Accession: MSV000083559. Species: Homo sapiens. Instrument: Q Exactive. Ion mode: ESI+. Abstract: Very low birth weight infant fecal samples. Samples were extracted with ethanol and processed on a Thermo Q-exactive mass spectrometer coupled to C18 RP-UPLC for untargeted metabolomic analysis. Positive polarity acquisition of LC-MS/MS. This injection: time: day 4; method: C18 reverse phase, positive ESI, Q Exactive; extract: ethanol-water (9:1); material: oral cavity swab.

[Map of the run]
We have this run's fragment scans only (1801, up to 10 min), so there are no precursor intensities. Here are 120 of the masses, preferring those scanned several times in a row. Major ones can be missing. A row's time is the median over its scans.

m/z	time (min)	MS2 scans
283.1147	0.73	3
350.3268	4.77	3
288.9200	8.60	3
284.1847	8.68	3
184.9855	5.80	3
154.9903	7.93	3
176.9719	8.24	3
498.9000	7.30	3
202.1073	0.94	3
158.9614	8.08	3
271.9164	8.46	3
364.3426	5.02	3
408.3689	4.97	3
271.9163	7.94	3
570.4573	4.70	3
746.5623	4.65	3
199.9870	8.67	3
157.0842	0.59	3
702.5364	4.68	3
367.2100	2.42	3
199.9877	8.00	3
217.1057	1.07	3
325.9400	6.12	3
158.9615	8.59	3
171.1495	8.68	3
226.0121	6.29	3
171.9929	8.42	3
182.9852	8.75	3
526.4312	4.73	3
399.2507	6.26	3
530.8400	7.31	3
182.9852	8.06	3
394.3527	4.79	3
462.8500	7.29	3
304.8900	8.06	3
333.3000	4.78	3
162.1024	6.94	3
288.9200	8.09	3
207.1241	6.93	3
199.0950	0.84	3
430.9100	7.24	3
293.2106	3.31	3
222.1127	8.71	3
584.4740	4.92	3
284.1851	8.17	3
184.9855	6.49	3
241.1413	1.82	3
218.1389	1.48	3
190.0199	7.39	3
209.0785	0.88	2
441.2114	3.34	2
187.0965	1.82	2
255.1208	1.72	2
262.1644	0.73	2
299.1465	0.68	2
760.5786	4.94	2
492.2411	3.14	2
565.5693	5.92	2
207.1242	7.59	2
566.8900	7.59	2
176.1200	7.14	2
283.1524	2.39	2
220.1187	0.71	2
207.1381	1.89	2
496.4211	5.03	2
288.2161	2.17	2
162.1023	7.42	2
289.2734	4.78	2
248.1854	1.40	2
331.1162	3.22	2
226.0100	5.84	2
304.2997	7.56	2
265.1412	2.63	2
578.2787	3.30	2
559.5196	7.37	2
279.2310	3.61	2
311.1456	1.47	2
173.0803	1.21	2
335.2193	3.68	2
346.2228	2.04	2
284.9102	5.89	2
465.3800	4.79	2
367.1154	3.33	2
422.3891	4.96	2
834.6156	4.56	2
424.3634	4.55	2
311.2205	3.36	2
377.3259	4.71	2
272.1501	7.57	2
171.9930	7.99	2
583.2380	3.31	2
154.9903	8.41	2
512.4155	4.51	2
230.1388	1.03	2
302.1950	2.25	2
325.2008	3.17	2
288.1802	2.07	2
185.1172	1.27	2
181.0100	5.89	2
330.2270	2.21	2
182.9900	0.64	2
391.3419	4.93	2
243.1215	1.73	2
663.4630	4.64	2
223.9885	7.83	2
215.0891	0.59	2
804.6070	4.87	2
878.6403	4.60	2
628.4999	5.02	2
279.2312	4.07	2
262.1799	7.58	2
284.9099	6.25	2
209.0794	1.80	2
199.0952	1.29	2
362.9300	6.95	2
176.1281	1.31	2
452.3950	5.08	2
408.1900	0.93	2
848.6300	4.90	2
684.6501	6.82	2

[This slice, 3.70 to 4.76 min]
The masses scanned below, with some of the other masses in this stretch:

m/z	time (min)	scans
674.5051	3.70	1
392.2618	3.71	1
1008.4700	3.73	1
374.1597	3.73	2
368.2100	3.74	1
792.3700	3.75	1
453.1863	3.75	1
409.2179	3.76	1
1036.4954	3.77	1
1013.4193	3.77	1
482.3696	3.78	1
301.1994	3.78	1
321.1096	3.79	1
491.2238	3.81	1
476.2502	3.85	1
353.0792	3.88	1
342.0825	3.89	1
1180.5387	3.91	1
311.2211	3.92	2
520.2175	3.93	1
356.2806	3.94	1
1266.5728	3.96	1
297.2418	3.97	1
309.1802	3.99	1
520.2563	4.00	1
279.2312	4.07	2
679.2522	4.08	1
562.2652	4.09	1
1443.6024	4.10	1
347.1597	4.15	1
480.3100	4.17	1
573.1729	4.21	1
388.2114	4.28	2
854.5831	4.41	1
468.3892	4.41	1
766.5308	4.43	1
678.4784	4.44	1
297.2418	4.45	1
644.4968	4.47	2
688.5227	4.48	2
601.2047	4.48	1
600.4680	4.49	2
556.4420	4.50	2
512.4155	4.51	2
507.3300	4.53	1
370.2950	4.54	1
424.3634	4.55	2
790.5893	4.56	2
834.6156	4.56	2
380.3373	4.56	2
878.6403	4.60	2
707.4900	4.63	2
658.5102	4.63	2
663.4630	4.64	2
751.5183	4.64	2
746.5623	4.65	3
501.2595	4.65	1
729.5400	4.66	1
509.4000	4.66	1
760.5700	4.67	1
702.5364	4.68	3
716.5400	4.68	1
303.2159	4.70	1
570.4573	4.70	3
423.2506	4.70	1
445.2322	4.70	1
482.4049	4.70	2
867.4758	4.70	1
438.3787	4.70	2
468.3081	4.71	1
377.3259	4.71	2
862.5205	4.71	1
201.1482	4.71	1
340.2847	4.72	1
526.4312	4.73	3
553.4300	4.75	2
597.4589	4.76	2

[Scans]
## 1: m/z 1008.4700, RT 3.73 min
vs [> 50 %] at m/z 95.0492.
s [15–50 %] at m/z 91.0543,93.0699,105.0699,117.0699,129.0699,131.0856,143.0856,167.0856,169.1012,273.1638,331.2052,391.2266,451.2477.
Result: By mass alone: 169.1012 C13H13+, 143.0856 C11H11+, 131.0856 C10H11+, 129.0699 C10H9+, 117.0699 C9H9+, 105.0699 C8H9+, 95.0492 C6H7O+, 93.0699 C7H9+, 91.0543 C7H7+.

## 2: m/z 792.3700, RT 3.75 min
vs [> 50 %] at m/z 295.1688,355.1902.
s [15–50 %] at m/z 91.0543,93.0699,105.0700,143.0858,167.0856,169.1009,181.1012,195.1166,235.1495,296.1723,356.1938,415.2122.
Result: By mass alone: 169.1009 C13H13+, 143.0858 C11H11+, 105.0700 C8H9+, 93.0699 C7H9+, 91.0543 C7H7+.

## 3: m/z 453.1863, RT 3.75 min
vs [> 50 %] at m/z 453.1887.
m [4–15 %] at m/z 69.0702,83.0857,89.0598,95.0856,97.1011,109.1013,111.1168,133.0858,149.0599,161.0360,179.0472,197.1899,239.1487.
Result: Tentative composition C24H30NaO7+. This ion alone may not settle the call.
Peak formulas, by exact mass:
  69.0702: C5H9+
  83.0857: C6H11+
  95.0856: C7H11+
  97.1011: C7H13+
  109.1013: C8H13+
  111.1168: C8H15+
  149.0599: C9H9O2+
  179.0472: C11H8NaO+
  197.1899: C13H25O+
  239.1487: C10H23O6+
  453.1887: C24H30NaO7+ precursor

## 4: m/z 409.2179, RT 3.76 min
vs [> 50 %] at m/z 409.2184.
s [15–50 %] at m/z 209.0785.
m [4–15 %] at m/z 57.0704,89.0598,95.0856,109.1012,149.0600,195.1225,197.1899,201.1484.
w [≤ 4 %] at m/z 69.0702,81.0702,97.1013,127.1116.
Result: Tentative formulas, best first: C20H34NaO7+ 0.09. By mass alone: 109.1012 C8H13+, 97.1013 C7H13+, 95.0856 C7H11+, 89.0598 C4H9O2+, 81.0702 C6H9+, 69.0702 C5H9+, 57.0704 C4H9+.

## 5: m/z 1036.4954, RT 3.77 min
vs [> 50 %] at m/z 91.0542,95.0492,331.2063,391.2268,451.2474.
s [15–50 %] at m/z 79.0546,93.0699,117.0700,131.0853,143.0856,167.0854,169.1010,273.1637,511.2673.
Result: By mass alone: 169.1010 C13H13+, 143.0856 C11H11+, 131.0853 C10H11+, 117.0700 C9H9+, 95.0492 C6H7O+, 93.0699 C7H9+, 91.0542 C7H7+, 79.0546 C6H7+.

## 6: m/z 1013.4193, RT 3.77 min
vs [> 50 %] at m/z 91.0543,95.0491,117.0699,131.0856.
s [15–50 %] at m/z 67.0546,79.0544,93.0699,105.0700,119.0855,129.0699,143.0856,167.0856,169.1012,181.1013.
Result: By mass alone: 169.1012 C13H13+, 143.0856 C11H11+, 131.0856 C10H11+, 129.0699 C10H9+, 119.0855 C9H11+, 117.0699 C9H9+, 105.0700 C8H9+, 95.0491 C6H7O+, 93.0699 C7H9+, 91.0543 C7H7+, 79.0544 C6H7+, 67.0546 C5H7+.

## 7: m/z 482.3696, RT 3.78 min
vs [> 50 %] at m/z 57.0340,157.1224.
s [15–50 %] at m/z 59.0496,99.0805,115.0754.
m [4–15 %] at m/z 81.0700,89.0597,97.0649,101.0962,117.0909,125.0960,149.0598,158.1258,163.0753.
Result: Likely formula C24H48O8 ([M+NH4]+, ion C24H52NO8+).
Peak formulas, by exact mass:
  57.0340: C3H5O+
  59.0496: C3H7O+
  81.0700: C6H9+
  89.0597: C4H9O2+
  97.0649: C6H9O+
  99.0805: C6H11O+
  101.0962: C6H13O+
  115.0754: C6H11O2+
  117.0909: C6H13O2+
  125.0960: C8H13O+
  149.0598: C9H9O2+
  157.1224: C9H17O2+
  163.0753: C10H11O2+
Ranked candidates for C24H48O8 [M+NH4]+:
  C=CCOCC(C)OCC(C)OCC(C)OCC(C)OCC(C)OCC(C)OCC(C)O (in silico): 0.10
  1,5,9,13,17,21,25,29-octaoxacyclodotriacontane, C1COCCCOCCCOCCCOCCCOCCCOCCCOCCCOC1: 0.08
  not listed: 0.82

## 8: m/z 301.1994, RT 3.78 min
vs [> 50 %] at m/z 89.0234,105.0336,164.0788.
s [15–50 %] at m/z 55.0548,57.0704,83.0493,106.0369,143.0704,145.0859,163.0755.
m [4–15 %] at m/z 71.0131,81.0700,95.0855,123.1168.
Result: Tentative composition C16H29O5+. This ion alone may not settle the call.
Peak formulas, by exact mass:
  55.0548: C4H7+
  57.0704: C4H9+
  71.0131: C3H3O2+
  81.0700: C6H9+
  83.0493: C5H7O+
  89.0234: C3H5O3+
  95.0855: C7H11+
  105.0336: C7H5O+
  123.1168: C9H15+
  143.0704: C7H11O3+
  145.0859: C7H13O3+
  163.0755: C10H11O2+

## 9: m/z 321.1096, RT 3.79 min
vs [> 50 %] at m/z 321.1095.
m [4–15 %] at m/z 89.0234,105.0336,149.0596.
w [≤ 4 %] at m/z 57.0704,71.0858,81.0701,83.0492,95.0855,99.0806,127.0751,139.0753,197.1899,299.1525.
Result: Tentative composition C15H22KO5+.
Peak formulas, by exact mass:
  57.0704: C4H9+
  71.0858: C5H11+
  81.0701: C6H9+
  83.0492: C5H7O+
  89.0234: C3H5O3+
  95.0855: C7H11+
  99.0806: C6H11O+
  105.0336: C7H5O+
  127.0751: C7H11O2+
  139.0753: C8H11O2+
  149.0596: C9H9O2+
  321.1095: C15H22KO5+ precursor

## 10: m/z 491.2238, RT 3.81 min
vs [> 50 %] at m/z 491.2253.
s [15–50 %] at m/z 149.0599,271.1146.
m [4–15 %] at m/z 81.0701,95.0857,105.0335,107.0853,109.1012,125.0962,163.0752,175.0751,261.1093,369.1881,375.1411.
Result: Likely formula C24H36O9 ([M+Na]+, ion C24H36NaO9+).
Peak formulas, by exact mass:
  81.0701: C6H9+
  95.0857: C7H11+
  105.0335: C7H5O+
  107.0853: C8H11+
  109.1012: C8H13+
  125.0962: C8H13O+
  149.0599: C9H9O2+
  163.0752: C10H11O2+
  175.0751: C11H11O2+
  261.1093: C13H18NaO4+
  271.1146: C11H20NaO6+
  369.1881: C17H30NaO7+
  375.1411: C18H24NaO7+
  491.2253: C24H36NaO9+ precursor

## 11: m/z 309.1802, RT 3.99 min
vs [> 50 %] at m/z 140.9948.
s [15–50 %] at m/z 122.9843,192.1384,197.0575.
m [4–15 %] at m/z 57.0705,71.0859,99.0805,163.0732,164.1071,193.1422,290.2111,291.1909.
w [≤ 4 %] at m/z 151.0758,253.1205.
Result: Likely formula C14H29O5P ([M+H]+, ion C14H30O5P+).
Peak formulas, by exact mass:
  57.0705: C4H9+
  71.0859: C5H11+
  99.0805: C6H11O+
  122.9843: C2H4O4P+
  140.9948: C2H6O5P+
  197.0575: C6H14O5P+

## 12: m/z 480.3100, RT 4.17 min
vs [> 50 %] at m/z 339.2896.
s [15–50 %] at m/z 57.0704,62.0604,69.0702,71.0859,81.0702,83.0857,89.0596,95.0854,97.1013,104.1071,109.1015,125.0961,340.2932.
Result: Tentative composition C23H47NO7P+. Likely class: Glycerophospholipids.
Peak formulas, by exact mass:
  57.0704: C4H9+
  62.0604: C2H8NO+
  69.0702: C5H9+
  71.0859: C5H11+
  81.0702: C6H9+
  83.0857: C6H11+
  89.0596: C4H9O2+
  95.0854: C7H11+
  97.1013: C7H13+
  104.1071: C5H14NO+
  109.1015: C8H13+
  125.0961: C8H13O+
  339.2896: C21H39O3+

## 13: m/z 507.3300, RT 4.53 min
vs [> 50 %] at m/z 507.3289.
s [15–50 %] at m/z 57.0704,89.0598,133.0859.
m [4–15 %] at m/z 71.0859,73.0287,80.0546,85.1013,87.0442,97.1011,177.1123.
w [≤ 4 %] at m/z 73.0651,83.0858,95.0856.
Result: Likely formula C27H48O7 ([M+Na]+, ion C27H48NaO7+).
Peak formulas, by exact mass:
  57.0704: C4H9+
  71.0859: C5H11+
  73.0287: C3H5O2+
  73.0651: C4H9O+
  83.0858: C6H11+
  85.1013: C6H13+
  87.0442: C4H7O2+
  95.0856: C7H11+
  97.1011: C7H13+
  507.3289: C27H48NaO7+ precursor
Ranked candidates for C27H48O7 [M+Na]+:
  CCCCCCC(C)(C)c1ccc(OCCOCCOCCOCCOCCOCCO)cc1: 0.35
  CCCCCCCCCc1ccc(OCCOCCOCCOCCOCCOCCO)cc1: 0.06
  not listed: 0.59

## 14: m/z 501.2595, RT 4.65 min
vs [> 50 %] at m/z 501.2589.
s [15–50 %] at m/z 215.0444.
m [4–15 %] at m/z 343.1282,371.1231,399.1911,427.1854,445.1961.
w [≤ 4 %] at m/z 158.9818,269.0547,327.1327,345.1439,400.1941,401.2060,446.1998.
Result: Tentative formulas, best first: C27H37N2O7+ 0.37. Neutral losses: C4H8 to 445.1961.

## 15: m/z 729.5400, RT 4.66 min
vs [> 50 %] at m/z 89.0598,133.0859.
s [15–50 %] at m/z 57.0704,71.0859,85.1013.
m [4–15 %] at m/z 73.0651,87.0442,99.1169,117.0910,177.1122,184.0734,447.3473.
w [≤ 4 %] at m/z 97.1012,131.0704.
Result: Tentative composition C37H77O13+.
Peak formulas, by exact mass:
  57.0704: C4H9+
  71.0859: C5H11+
  73.0651: C4H9O+
  85.1013: C6H13+
  87.0442: C4H7O2+
  89.0598: C4H9O2+
  99.1169: C7H15+
  117.0910: C6H13O2+
  133.0859: C6H13O3+
  177.1122: C8H17O4+
Ranked candidates for C37H76O13 [M+H]+:
  CCCCCCCCCCCCCOCCOCCOCCOCCOCCOCCOCCOCCOCCOCCOCCOCCO: 0.26
  CCCCCCC(CCCCC)COCCOCCOCCOCCOCCOCCOCCOCCOCCOCCOCCOCCO: 0.03
  not listed: 0.71

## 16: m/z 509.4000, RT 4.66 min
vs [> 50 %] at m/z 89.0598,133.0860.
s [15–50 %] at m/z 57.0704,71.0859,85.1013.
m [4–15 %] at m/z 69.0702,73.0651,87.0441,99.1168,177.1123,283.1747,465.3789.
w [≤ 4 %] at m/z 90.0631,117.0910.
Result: By mass alone: 133.0860 C6H13O3+, 89.0598 C4H9O2+, 85.1013 C6H13+, 71.0859 C5H11+, 57.0704 C4H9+.

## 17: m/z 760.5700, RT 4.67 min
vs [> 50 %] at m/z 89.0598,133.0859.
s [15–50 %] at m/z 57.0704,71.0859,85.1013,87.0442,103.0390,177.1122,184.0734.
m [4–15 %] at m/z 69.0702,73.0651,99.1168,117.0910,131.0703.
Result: By mass alone: 133.0859 C6H13O3+, 131.0703 C6H11O3+, 117.0910 C6H13O2+, 103.0390 C4H7O3+, 89.0598 C4H9O2+, 87.0442 C4H7O2+, 85.1013 C6H13+, 73.0651 C4H9O+, 71.0859 C5H11+, 57.0704 C4H9+.

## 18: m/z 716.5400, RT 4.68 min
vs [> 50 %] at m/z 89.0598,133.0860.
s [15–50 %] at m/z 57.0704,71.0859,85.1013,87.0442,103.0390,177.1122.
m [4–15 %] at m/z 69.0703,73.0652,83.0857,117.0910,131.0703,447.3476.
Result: By mass alone: 133.0860 C6H13O3+, 131.0703 C6H11O3+, 117.0910 C6H13O2+, 103.0390 C4H7O3+, 89.0598 C4H9O2+, 87.0442 C4H7O2+, 85.1013 C6H13+, 73.0652 C4H9O+, 71.0859 C5H11+, 57.0704 C4H9+.

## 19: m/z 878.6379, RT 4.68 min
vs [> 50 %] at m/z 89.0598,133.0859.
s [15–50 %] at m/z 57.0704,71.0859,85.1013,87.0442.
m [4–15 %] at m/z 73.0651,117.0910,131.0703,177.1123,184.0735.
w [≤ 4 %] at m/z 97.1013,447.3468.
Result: Tentatively CCCCCCCCCCCCCOCCOCCOCCOCCOCCOCCOCCOCCOCCOCCOCCOCCOCCOCCOCCO or a related isomer (C43H88O16, [M+NH4]+).
Peak formulas, by exact mass:
  57.0704: C4H9+
  71.0859: C5H11+
  73.0651: C4H9O+
  85.1013: C6H13+
  87.0442: C4H7O2+
  89.0598: C4H9O2+
  117.0910: C6H13O2+
  131.0703: C6H11O3+
  133.0859: C6H13O3+
  177.1123: C8H17O4+
Ranked candidates for C43H88O16 [M+NH4]+:
  CCCCCCCCCCCCCOCCOCCOCCOCCOCCOCCOCCOCCOCCOCCOCCOCCOCCOCCOCCO: 0.28
  CC(C)CCCCCCCCCCOCCOCCOCCOCCOCCOCCOCCOCCOCCOCCOCCOCCOCCOCCOCCO: 0.07
  not listed: 0.65

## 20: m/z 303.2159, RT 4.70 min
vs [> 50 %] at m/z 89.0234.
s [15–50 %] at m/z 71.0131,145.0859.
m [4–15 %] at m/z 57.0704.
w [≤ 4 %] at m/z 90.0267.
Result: [M+H]+ of C16H30O5; best candidate, uncertain: dibutyl 2-butoxybutanedioate, CCCCOC(=O)CC(OCCCC)C(=O)OCCCC.
Peak formulas, by exact mass:
  57.0704: C4H9+
  71.0131: C3H3O2+
  89.0234: C3H5O3+
  145.0859: C7H13O3+
Ranked candidates for C16H30O5 [M+H]+:
  dibutyl 2-butoxybutanedioate, CCCCOC(=O)CC(OCCCC)C(=O)OCCCC: 0.60
  bis(2-methylpropyl) 2-(2-methylpropoxy)butanedioate, CC(C)COC(=O)CC(OCC(C)C)C(=O)OCC(C)C: 0.09
  not listed: 0.31

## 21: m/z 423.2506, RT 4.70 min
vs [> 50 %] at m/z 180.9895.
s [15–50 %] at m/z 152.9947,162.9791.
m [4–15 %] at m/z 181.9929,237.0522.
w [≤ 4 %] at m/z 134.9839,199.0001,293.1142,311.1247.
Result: [M+H]+ of C20H39O7P; best candidate, uncertain: dibutyl 2-dibutoxyphosphorylbutanedioate, CCCCOC(=O)CC(C(=O)OCCCC)P(=O)(OCCCC)OCCCC. Likely class: Organic phosphonic acids and derivatives.
Peak formulas, by exact mass:
  152.9947: C3H6O5P+
  162.9791: C4H4O5P+
  180.9895: C4H6O6P+
  237.0522: C8H14O6P+
Ranked candidates for C20H39O7P [M+H]+:
  dibutyl 2-dibutoxyphosphorylbutanedioate, CCCCOC(=O)CC(C(=O)OCCCC)P(=O)(OCCCC)OCCCC: 0.63
  not listed: 0.37

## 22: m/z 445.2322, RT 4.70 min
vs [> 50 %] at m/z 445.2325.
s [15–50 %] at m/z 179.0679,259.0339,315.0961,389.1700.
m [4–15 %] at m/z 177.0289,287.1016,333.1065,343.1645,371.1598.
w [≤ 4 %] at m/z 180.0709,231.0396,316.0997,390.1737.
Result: Comes out with scan 21, and together they fit one molecule, C20H39O7P, as [M+H]+ there and [M+Na]+ here. [M+Na]+ of C20H39O7P; best candidate, uncertain: dibutyl 2-dibutoxyphosphorylbutanedioate, CCCCOC(=O)CC(C(=O)OCCCC)P(=O)(OCCCC)OCCCC.
Peak formulas, by exact mass:
  177.0289: C4H11NaO4P+
  179.0679: C8H12NaO3+
  231.0396: C7H13NaO5P+
  259.0339: C8H13NaO6P+
  287.1016: C11H21NaO5P+
  315.0961: C12H21NaO6P+
  333.1065: C12H23NaO7P+
  343.1645: C15H29NaO5P+
  371.1598: C16H29NaO6P+ loss of C4H10O
  389.1700: C16H31NaO7P+ loss of C4H8
  445.2325: C20H39NaO7P+ precursor
Ranked candidates for C20H39O7P [M+Na]+:
  dibutyl 2-dibutoxyphosphorylbutanedioate, CCCCOC(=O)CC(C(=O)OCCCC)P(=O)(OCCCC)OCCCC: 0.54
  CC(C)COC(=O)CC(C(=O)OCC(C)C)P(=O)(OCC(C)C)OCC(C)C (in silico): 0.06
  not listed: 0.40

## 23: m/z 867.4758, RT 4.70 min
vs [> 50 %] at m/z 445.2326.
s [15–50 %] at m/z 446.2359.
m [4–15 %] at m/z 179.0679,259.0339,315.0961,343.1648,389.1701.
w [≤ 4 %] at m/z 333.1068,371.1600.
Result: Appears at about the same time as scan 21, and together they fit one molecule, C20H39O7P, as [M+H]+ there and [2M+Na]+ here. The ion is then C40H78NaO14P2+.
Peak formulas, by exact mass:
  179.0679: C8H12NaO3+
  259.0339: C8H13NaO6P+
  315.0961: C12H21NaO6P+
  343.1648: C15H29NaO5P+
  389.1701: C16H31NaO7P+
  445.2326: C20H39NaO7P+

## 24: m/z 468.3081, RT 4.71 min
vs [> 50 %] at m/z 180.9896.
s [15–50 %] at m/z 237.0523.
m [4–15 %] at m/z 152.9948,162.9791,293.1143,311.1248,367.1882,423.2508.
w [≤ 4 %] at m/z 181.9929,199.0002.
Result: Likely formula C22H43O7P ([M+NH4]+, ion C22H47NO7P+).
Peak formulas, by exact mass:
  152.9948: C3H6O5P+
  162.9791: C4H4O5P+
  180.9896: C4H6O6P+
  237.0523: C8H14O6P+
  311.1248: C12H24O7P+
  367.1882: C16H32O7P+
  423.2508: C20H40O7P+ loss of C2H7N

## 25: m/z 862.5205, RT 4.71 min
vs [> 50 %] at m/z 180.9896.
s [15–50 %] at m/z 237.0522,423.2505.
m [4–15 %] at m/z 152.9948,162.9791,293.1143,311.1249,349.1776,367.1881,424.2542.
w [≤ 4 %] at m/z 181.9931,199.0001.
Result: Appears at about the same time as scan 21, and together they fit one molecule, C20H39O7P, as [M+H]+ there and [2M+NH4]+ here. The ion is then C40H82NO14P2+.
Peak formulas, by exact mass:
  152.9948: C3H6O5P+
  162.9791: C4H4O5P+
  180.9896: C4H6O6P+
  237.0522: C8H14O6P+
  293.1143: C12H22O6P+
  311.1249: C12H24O7P+
  349.1776: C16H30O6P+
  367.1881: C16H32O7P+
  423.2505: C20H40O7P+

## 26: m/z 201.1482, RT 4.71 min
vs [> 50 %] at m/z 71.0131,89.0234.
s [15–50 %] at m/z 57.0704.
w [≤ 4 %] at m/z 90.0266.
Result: Likely formula C11H20O3 ([M+H]+, ion C11H21O3+).
Peak formulas, by exact mass:
  57.0704: C4H9+
  71.0131: C3H3O2+
  89.0234: C3H5O3+
Ranked candidates for C11H20O3 [M+H]+:
  octyl 3-oxopropanoate, CCCCCCCCOC(=O)CC=O: 0.11
  butyl 3-butoxyprop-2-enoate, CCCCOC=CC(=O)OCCCC: 0.09
  not listed: 0.80

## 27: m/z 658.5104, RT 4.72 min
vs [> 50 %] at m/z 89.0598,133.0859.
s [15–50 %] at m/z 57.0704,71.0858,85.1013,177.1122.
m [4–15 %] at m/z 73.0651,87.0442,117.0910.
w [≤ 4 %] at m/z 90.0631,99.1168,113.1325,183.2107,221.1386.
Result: Tentatively C13-Alcohol-10-ethoxylate, CCCCCCCCCCCCCOCCOCCOCCOCCOCCOCCOCCOCCOCCOCCO or a related isomer (C33H68O11, [M+NH4]+).
Peak formulas, by exact mass:
  57.0704: C4H9+
  71.0858: C5H11+
  73.0651: C4H9O+
  85.1013: C6H13+
  87.0442: C4H7O2+
  89.0598: C4H9O2+
  117.0910: C6H13O2+
  133.0859: C6H13O3+
  177.1122: C8H17O4+
Ranked candidates for C33H68O11 [M+NH4]+:
  C13-Alcohol-10-ethoxylate, CCCCCCCCCCCCCOCCOCCOCCOCCOCCOCCOCCOCCOCCOCCO: 0.38
  CC(C)CCCCCCCCCCOCCOCCOCCOCCOCCOCCOCCOCCOCCOCCO: 0.04
  not listed: 0.58

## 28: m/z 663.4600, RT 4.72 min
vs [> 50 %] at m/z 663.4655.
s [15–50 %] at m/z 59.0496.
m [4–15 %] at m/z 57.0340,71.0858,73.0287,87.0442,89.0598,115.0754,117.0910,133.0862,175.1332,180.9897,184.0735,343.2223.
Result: Comes out with scan 27, and together they fit one molecule, C33H68O11, as [M+NH4]+ there and [M+Na]+ here. Without that clue: By mass alone: 133.0862 C6H13O3+, 117.0910 C6H13O2+, 115.0754 C6H11O2+, 89.0598 C4H9O2+, 87.0442 C4H7O2+, 73.0287 C3H5O2+, 71.0858 C5H11+, 59.0496 C3H7O+, 57.0340 C3H5O+.

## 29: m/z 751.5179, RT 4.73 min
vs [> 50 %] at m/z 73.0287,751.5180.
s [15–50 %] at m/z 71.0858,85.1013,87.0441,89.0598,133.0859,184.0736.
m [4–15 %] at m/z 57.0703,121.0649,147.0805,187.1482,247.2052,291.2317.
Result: Tentative composition C37H76NaO13+. This ion alone may not settle the call.
Peak formulas, by exact mass:
  57.0703: C4H9+
  71.0858: C5H11+
  73.0287: C3H5O2+
  85.1013: C6H13+
  87.0441: C4H7O2+
  89.0598: C4H9O2+
  121.0649: C8H9O+
  133.0859: C6H13O3+
  147.0805: C10H11O+
  187.1482: C14H19+
  247.2052: C17H27O+
  291.2317: C19H31O2+
  751.5180: C37H76NaO13+ precursor

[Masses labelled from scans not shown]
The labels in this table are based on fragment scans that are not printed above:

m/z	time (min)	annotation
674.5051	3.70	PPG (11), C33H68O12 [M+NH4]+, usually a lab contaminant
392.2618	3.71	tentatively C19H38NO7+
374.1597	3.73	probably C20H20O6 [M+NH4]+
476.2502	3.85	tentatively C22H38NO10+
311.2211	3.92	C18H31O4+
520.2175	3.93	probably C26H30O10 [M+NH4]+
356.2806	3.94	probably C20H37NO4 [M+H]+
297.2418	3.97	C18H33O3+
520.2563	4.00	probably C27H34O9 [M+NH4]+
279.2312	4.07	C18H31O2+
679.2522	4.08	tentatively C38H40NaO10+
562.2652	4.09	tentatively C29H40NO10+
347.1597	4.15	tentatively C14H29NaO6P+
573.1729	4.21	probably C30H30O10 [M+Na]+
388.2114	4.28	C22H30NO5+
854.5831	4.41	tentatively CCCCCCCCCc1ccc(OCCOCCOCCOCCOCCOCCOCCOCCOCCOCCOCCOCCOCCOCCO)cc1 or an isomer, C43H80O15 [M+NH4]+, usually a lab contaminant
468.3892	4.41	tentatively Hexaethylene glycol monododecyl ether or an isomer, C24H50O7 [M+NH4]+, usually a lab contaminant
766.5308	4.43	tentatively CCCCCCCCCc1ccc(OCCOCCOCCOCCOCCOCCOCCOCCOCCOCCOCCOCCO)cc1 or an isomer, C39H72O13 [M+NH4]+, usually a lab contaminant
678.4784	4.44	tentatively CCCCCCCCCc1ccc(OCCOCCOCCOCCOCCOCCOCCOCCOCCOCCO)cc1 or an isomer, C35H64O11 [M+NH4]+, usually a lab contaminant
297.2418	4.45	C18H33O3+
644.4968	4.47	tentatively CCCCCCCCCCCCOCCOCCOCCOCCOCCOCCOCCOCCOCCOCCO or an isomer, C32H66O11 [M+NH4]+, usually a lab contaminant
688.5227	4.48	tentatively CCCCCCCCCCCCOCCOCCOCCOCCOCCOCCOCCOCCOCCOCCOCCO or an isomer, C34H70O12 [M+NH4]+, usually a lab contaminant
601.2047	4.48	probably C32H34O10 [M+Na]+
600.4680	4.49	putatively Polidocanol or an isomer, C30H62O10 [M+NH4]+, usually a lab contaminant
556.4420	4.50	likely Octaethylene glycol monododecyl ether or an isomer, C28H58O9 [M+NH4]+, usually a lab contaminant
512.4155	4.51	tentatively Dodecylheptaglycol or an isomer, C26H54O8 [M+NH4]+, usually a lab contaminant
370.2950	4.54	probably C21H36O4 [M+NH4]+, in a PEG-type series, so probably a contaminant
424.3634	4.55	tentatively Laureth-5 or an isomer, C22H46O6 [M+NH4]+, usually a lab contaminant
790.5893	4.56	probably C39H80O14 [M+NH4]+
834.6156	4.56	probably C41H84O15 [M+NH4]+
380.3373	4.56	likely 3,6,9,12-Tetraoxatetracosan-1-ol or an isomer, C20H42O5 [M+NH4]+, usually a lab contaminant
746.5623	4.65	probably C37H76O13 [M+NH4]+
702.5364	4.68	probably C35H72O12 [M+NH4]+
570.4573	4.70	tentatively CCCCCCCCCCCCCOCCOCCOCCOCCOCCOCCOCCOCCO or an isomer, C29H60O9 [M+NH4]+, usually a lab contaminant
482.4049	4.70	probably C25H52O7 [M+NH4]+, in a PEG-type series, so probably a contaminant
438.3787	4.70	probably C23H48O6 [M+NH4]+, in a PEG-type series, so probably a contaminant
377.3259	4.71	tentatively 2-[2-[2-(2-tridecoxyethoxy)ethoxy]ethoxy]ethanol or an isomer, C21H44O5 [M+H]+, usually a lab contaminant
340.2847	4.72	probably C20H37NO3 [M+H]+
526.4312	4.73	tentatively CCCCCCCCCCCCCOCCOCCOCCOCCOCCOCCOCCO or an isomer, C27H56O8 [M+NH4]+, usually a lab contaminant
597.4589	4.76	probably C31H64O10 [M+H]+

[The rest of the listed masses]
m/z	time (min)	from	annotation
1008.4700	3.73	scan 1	unknown
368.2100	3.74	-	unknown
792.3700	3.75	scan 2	unknown
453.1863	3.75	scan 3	tentatively C24H30NaO7+
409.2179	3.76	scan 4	unknown
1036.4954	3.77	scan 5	unknown
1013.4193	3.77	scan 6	unknown
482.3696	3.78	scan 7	probably C24H48O8 [M+NH4]+
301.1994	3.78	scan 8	tentatively C16H29O5+
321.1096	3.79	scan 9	tentatively C15H22KO5+
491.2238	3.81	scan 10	probably C24H36O9 [M+Na]+
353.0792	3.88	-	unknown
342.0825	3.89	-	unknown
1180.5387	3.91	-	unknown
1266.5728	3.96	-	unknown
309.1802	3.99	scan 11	probably C14H29O5P [M+H]+
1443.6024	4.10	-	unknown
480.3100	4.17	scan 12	tentatively C23H47NO7P+
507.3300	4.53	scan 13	probably C27H48O7 [M+Na]+
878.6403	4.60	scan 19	tentatively CCCCCCCCCCCCCOCCOCCOCCOCCOCCOCCOCCOCCOCCOCCOCCOCCOCCOCCOCCO or an isomer, C43H88O16 [M+NH4]+, usually a lab contaminant
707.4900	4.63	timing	probably [M+Na]+ of the molecule that gives 702.5364 (C35H72O12)
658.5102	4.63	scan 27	tentatively C13-Alcohol-10-ethoxylate or an isomer, C33H68O11 [M+NH4]+, usually a lab contaminant
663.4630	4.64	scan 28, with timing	probably [M+Na]+ of the molecule that gives 658.5102 (tentatively C13-Alcohol-10-ethoxylate or an isomer), usually a lab contaminant
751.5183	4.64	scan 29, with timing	probably [M+Na]+ of the molecule that gives 746.5623 (C37H76O13)
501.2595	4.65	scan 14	unknown
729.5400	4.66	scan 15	tentatively C37H77O13+
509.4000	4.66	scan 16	unknown
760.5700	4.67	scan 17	unknown
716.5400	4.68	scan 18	unknown
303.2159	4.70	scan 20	tentatively dibutyl 2-butoxybutanedioate, C16H30O5 [M+H]+, usually a lab contaminant
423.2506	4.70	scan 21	tentatively dibutyl 2-dibutoxyphosphorylbutanedioate, C20H39O7P [M+H]+, usually a lab contaminant
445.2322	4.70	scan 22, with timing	probably [M+Na]+ of the molecule that gives 423.2506 (tentatively dibutyl 2-dibutoxyphosphorylbutanedioate), usually a lab contaminant
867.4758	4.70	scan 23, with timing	probably [2M+Na]+ of the molecule that gives 423.2506 (tentatively dibutyl 2-dibutoxyphosphorylbutanedioate), usually a lab contaminant
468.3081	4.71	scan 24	probably C22H43O7P [M+NH4]+
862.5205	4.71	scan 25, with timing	probably [2M+NH4]+ of the molecule that gives 423.2506 (tentatively dibutyl 2-dibutoxyphosphorylbutanedioate), usually a lab contaminant
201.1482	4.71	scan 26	probably C11H20O3 [M+H]+
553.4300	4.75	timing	probably [M+H]+ of the molecule that gives 570.4573 (tentatively CCCCCCCCCCCCCOCCOCCOCCOCCOCCOCCOCCOCCO or an isomer), usually a lab contaminant

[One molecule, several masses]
- At 4.63 min, 2 masses probably come from one molecule, tentatively C13-Alcohol-10-ethoxylate or an isomer (C33H68O11), usually a lab contaminant: 658.5102 [M+NH4]+ and 663.4630 [M+Na]+.
- At 4.65 min, 2 masses probably come from one molecule, C37H76O13: 746.5623 [M+NH4]+ and 751.5183 [M+Na]+.
- At 4.68 min, 2 masses probably come from one molecule, C35H72O12: 702.5364 [M+NH4]+ and 707.4900 [M+Na]+.
- At 4.70 min, 2 masses probably come from one molecule, tentatively CCCCCCCCCCCCCOCCOCCOCCOCCOCCOCCOCCOCCO or an isomer (C29H60O9), usually a lab contaminant: 570.4573 [M+NH4]+ and 553.4300 [M+H]+.
- At 4.70 min, 4 masses probably come from one molecule, tentatively dibutyl 2-dibutoxyphosphorylbutanedioate (C20H39O7P), usually a lab contaminant: 423.2506 [M+H]+, 445.2322 [M+Na]+, 867.4758 [2M+Na]+ and 862.5205 [2M+NH4]+.